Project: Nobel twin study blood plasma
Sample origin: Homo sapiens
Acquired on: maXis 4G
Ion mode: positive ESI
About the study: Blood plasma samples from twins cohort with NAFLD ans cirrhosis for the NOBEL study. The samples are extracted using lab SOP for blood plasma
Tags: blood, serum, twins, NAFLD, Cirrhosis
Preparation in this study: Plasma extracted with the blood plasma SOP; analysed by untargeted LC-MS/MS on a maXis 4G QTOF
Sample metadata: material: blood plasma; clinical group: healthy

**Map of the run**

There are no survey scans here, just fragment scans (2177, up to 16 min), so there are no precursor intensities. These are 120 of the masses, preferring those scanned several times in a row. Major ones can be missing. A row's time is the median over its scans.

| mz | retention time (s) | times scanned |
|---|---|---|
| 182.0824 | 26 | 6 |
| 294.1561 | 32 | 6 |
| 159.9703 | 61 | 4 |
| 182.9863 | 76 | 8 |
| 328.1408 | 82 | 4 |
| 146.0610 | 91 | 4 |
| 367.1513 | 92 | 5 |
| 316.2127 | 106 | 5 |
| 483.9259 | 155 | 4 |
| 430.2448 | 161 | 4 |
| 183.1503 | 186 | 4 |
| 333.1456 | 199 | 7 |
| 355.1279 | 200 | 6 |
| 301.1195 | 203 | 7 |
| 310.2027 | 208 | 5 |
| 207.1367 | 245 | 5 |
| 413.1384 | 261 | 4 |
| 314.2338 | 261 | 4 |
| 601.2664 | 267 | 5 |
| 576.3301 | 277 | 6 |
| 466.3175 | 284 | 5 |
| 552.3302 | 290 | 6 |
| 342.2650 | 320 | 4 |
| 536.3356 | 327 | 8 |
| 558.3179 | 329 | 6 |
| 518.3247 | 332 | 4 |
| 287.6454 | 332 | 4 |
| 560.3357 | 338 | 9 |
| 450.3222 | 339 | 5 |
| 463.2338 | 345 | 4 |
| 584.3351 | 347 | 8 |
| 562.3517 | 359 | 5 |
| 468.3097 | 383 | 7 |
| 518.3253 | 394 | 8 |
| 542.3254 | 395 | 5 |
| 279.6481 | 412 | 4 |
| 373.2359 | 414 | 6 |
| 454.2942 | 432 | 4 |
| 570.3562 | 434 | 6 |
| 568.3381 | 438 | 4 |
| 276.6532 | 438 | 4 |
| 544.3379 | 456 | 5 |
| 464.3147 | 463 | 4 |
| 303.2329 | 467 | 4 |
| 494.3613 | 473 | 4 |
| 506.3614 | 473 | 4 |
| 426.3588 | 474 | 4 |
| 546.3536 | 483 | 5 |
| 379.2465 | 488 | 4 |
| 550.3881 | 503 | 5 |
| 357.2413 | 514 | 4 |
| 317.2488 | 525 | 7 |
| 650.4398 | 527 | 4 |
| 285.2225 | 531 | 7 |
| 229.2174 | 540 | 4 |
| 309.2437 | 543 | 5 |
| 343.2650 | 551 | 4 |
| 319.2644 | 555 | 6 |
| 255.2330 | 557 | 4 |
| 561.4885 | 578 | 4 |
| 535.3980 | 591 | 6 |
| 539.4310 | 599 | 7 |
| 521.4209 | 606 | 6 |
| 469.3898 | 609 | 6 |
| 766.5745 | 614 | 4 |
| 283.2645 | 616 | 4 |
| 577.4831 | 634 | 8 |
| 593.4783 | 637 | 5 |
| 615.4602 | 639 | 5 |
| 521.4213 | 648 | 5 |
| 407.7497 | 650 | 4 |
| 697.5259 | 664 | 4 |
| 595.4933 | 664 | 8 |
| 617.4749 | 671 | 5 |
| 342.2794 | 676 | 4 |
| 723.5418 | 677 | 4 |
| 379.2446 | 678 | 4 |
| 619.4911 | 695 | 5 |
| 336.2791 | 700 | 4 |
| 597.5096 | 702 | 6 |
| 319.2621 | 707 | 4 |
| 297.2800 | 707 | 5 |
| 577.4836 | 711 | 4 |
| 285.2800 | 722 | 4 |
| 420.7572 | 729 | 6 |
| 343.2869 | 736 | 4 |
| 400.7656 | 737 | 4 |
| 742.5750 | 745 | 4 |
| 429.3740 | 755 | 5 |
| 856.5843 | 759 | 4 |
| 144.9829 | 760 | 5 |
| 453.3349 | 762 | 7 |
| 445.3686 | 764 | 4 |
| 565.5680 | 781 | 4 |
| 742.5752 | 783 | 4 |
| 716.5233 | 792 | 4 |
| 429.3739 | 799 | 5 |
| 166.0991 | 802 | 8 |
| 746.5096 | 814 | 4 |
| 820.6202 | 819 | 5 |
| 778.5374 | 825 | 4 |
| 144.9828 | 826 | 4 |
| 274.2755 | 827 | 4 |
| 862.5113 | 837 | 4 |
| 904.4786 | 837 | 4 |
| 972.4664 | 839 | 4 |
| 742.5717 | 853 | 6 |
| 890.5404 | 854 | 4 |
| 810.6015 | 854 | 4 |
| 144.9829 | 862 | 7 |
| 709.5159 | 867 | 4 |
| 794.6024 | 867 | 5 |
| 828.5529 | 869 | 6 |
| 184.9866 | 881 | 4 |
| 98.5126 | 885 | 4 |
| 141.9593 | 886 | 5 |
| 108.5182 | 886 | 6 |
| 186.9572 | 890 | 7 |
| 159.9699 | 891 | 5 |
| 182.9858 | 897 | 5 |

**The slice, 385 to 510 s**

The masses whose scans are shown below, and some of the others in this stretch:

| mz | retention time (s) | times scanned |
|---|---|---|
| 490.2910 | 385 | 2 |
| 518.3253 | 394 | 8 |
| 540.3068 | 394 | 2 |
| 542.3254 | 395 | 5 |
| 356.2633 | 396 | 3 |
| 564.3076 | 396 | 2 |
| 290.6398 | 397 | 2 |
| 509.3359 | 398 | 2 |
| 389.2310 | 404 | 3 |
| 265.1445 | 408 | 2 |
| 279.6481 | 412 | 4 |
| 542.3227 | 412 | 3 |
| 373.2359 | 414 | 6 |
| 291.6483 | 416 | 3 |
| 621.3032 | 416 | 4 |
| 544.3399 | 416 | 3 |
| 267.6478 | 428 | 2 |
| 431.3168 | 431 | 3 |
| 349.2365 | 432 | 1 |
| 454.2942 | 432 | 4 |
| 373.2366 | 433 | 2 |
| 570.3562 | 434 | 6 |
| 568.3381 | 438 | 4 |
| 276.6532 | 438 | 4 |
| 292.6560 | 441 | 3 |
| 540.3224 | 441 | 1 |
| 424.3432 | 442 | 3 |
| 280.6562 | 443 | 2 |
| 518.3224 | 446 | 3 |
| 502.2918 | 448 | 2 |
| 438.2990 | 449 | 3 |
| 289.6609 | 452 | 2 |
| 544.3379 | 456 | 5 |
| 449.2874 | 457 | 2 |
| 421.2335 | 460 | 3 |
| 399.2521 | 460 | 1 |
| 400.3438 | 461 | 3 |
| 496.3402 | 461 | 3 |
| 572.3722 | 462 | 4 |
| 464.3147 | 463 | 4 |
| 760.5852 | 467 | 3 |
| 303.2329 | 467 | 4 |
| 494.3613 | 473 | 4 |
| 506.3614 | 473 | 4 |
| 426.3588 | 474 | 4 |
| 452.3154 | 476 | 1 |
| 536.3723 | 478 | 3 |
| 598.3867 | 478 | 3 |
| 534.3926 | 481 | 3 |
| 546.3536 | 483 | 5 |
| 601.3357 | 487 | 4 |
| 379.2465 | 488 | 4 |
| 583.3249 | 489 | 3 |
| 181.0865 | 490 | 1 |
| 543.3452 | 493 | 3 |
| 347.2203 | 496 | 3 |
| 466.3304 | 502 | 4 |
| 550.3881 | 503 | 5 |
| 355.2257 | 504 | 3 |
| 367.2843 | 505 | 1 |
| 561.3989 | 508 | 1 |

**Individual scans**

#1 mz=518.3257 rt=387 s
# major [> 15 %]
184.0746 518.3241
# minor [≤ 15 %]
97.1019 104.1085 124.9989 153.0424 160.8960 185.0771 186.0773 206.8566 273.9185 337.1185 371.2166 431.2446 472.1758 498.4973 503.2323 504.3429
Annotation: Level 3: LPC 18:3 | C26H48NO7P | [M+H]+.

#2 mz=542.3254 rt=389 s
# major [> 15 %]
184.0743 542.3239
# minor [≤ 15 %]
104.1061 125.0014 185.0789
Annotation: lysophosphatidylcholine; LPC 20:5; C28H48NO7P; [M+H]+.

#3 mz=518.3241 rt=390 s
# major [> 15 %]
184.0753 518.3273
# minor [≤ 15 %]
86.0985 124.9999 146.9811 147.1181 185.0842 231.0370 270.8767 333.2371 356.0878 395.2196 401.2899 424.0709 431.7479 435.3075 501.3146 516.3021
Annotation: A weak lead: LPC 18:3, C26H48NO7P, [M+H]+. Estimated probability 0.58.

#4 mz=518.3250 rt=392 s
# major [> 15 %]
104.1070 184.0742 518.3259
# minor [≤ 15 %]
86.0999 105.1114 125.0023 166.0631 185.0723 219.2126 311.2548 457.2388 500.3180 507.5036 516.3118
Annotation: Fragments are those of a lysophosphatidylcholine. Mass fits LPC 18:3, C26H48NO7P, as [M+H]+. The chain is known only by its carbons and double bonds.

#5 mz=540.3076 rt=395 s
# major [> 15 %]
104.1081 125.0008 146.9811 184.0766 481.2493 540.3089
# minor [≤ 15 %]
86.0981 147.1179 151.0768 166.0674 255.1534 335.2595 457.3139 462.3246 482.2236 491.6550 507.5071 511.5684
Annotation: Elutes with scan 1, and the two masses fit one molecule, C26H48NO7P, as [M+H]+ there and [M+Na]+ here. That would make the ion C26H48NNaO7P+.

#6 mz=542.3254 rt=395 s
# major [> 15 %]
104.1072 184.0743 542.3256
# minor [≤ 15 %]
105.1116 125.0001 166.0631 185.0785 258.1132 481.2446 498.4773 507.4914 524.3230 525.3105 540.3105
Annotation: Level 3: LPC 20:5 | C28H48NO7P | [M+H]+.

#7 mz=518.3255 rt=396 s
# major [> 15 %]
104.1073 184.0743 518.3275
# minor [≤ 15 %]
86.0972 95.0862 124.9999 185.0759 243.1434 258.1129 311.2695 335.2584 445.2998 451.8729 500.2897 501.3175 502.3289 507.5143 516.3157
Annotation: Level 3: LPC 18:3 | C26H48NO7P | [M+H]+.

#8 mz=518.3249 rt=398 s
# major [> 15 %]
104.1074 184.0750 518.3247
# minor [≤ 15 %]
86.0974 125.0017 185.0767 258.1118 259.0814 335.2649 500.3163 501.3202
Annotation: [M+H]+ of LPC 18:3, C26H48NO7P (rule-based lipid annotation).

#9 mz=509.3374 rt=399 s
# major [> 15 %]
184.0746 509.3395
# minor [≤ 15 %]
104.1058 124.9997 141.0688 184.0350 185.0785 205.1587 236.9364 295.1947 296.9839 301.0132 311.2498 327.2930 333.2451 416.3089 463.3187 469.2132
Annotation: Ion formula C24H50N2O7P+; adduct and structure open. Estimated probability 0.96.
Possible structures for C24H49N2O7P [M+H]+ (probability):
- CCCCCCCCCCCCCCCC(=O)NC(COP(=O)([O-])OCC[N+](C)(C)C)C(=O)O, p=30%
- other, p=70%

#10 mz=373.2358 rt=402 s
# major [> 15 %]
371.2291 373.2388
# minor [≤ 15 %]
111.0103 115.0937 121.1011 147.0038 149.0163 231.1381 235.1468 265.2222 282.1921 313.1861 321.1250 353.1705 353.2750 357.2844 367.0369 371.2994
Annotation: Ion formula probably C21H34NaO4+. This scan alone may not settle the call.

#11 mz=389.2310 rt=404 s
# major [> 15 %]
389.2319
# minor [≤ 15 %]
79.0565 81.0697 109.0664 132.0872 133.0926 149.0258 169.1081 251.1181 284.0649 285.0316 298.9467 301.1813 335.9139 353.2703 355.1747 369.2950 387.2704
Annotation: Ion formula probably C21H34NaO5+. This scan alone may not settle the call.

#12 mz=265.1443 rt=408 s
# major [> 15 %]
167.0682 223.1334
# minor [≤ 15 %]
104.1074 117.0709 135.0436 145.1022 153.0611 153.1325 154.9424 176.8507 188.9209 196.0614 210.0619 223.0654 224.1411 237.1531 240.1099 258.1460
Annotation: Ion formula C15H21O4+; adduct and structure open. Estimated probability 0.98.

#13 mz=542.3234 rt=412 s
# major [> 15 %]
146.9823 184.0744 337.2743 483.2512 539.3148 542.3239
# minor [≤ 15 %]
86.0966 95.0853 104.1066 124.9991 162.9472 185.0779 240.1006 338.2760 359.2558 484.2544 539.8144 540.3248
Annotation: Ion formula C26H50NNaO7P+; adduct and structure open. Estimated probability 1.00. Class: Glycerophospholipids.

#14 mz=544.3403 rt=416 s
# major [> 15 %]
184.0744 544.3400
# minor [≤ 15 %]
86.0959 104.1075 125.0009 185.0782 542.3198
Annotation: [M+H]+ of LPC 20:4, C28H50NO7P (rule-based lipid annotation). The chain is known only by its carbons and double bonds.

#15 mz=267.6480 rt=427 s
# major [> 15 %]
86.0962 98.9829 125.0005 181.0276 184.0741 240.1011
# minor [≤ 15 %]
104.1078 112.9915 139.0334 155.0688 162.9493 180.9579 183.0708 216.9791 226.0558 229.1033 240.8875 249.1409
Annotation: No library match. No formula scored well.

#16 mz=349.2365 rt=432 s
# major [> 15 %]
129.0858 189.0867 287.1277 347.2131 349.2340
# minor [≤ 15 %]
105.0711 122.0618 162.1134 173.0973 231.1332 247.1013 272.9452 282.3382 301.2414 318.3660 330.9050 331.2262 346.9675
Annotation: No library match. No formula scored well. Mass differences fit H2O to 331.2262. Small ions: 105.0711 C8H9+.

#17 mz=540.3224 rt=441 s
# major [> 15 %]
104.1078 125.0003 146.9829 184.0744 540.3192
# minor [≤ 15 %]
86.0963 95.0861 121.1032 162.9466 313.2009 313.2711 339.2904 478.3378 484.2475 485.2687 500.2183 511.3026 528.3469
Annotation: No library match. No formula scored well. Small ions: 104.1078 C5H14NO+, 86.0963 C5H12N+.

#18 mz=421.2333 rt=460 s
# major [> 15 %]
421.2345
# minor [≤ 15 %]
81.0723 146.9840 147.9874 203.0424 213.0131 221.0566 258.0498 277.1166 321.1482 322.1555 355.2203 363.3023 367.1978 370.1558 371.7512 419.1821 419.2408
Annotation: Tentatively Tri(butoxyethyl)phosphate, CCCCOCCOP(=O)(OCCOCCCC)OCCOCCCC (C18H39O7P, [M+Na]+).

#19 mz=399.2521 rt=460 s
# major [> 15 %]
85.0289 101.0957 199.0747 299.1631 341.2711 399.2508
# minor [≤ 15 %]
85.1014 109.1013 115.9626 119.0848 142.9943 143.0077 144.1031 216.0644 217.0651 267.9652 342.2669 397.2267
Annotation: Elutes with scan 18, and together they fit one molecule, C18H39O7P, as [M+Na]+ there and [M+H]+ here. [M+H]+ of C18H39O7P, probably Tri(butoxyethyl)phosphate, CCCCOCCOP(=O)(OCCOCCCC)OCCOCCCC. Estimated probability 0.89. Class: Organic phosphoric acids and derivatives.
Possible structures for C18H39O7P [M+H]+ (probability):
- Tri(butoxyethyl)phosphate, CCCCOCCOP(=O)(OCCOCCCC)OCCOCCCC, p=89%
- other, p=11%

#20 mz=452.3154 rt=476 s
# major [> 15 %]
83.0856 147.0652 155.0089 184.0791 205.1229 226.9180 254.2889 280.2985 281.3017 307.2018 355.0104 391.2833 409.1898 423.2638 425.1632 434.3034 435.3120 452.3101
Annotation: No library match. No formula scored well. Small ions: 83.0856 C6H11+.

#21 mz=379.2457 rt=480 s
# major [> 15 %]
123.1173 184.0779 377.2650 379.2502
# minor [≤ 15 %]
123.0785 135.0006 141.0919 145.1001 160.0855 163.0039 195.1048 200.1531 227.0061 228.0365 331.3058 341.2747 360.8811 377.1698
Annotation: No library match. No formula scored well. Small ions: 141.0919 C8H13O2+, 123.1173 C9H15+.

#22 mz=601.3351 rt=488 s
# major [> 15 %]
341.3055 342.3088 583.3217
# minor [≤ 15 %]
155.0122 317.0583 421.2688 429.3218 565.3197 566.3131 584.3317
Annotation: Probably LPI 18:0, C27H53O12P, as [M+H]+. This scan alone may not settle the call. Estimated probability 0.79.

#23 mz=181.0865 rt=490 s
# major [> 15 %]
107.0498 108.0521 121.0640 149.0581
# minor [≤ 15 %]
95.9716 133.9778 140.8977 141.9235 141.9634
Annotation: Ion formula probably C10H13O3+. This scan alone may not settle the call. Estimated probability 0.71.

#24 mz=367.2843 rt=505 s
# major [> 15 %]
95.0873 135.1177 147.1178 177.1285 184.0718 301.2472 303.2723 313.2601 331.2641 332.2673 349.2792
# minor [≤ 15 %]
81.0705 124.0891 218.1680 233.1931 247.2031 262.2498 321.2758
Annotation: Ion formula C22H39O4+; adduct and structure open.

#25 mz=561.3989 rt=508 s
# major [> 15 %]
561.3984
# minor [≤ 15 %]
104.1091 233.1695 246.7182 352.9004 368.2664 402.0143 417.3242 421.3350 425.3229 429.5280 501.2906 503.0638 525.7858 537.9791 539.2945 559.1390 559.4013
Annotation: Ion formula probably C28H58NaO9+. This ion alone may not settle the call.

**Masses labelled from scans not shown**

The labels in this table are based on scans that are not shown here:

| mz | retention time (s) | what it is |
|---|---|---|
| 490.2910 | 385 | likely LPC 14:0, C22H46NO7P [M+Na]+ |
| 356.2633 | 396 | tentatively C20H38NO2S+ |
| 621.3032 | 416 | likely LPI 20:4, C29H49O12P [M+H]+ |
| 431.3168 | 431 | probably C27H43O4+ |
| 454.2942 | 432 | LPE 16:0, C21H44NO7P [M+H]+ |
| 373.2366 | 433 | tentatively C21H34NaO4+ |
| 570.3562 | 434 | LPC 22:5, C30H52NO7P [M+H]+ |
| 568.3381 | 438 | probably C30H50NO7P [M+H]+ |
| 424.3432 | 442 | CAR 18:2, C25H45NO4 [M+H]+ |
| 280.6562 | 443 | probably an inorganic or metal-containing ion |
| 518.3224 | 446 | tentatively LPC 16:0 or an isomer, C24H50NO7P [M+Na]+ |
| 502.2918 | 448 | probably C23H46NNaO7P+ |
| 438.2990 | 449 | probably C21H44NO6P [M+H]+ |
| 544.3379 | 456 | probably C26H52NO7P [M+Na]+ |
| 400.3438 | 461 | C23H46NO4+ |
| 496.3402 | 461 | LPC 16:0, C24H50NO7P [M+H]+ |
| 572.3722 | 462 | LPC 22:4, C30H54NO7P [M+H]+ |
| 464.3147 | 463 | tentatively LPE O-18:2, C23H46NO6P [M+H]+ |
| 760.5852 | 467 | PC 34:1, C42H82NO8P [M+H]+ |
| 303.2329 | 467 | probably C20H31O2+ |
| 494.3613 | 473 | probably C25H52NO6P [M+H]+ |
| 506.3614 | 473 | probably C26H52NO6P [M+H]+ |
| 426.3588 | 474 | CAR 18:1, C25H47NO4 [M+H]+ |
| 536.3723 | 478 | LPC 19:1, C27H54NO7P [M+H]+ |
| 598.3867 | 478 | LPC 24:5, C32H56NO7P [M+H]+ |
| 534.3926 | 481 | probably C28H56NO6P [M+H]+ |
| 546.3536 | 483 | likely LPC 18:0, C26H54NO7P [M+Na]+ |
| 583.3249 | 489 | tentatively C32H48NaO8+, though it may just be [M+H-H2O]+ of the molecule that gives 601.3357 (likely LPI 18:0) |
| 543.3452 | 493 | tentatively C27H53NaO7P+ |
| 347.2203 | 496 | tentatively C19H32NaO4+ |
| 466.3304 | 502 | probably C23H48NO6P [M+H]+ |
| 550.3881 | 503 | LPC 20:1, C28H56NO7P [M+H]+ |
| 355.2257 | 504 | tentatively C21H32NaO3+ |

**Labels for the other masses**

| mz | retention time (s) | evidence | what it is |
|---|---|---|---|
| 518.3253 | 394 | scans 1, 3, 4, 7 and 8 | LPC 18:3, C26H48NO7P [M+H]+ |
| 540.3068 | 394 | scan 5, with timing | probably [M+Na]+ of the molecule that gives 518.3253 (LPC 18:3) |
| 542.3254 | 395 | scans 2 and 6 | LPC 20:5, C28H48NO7P [M+H]+ |
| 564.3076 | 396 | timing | probably [M+Na]+ of the molecule that gives 542.3254 (LPC 20:5) |
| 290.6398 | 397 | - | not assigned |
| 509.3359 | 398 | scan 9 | C24H50N2O7P+ |
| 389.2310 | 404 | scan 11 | tentatively C21H34NaO5+ |
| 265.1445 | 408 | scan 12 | C15H21O4+ |
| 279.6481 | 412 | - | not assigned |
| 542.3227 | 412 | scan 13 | C26H50NNaO7P+ |
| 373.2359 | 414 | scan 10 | tentatively C21H34NaO4+ |
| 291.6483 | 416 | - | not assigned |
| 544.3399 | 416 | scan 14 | LPC 20:4, C28H50NO7P [M+H]+ |
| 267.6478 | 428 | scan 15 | not assigned |
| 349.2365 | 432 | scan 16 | not assigned |
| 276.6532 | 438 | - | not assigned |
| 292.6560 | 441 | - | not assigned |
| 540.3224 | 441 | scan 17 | not assigned |
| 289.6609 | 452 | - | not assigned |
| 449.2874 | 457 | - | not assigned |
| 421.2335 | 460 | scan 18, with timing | probably [M+Na]+ of the molecule that gives 399.2521 (likely Tri(butoxyethyl)phosphate), usually a lab contaminant |
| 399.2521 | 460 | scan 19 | likely Tri(butoxyethyl)phosphate, C18H39O7P [M+H]+, usually a lab contaminant |
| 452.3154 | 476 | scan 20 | not assigned |
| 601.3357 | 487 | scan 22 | likely LPI 18:0, C27H53O12P [M+H]+ |
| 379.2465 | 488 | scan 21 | not assigned |
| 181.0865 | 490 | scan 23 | tentatively C10H13O3+ |
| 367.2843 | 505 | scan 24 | probably C22H39O4+ |
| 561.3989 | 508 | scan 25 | tentatively C28H58NaO9+ |

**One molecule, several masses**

- At 394 s, 2 masses probably come from one molecule, LPC 18:3 (C26H48NO7P): 518.3253 [M+H]+ and 540.3068 [M+Na]+.
- At 395 s, 2 masses probably come from one molecule, LPC 20:5 (C28H48NO7P): 542.3254 [M+H]+ and 564.3076 [M+Na]+.
- At 460 s, 2 masses probably come from one molecule, likely Tri(butoxyethyl)phosphate (C18H39O7P), usually a lab contaminant: 399.2521 [M+H]+ and 421.2335 [M+Na]+.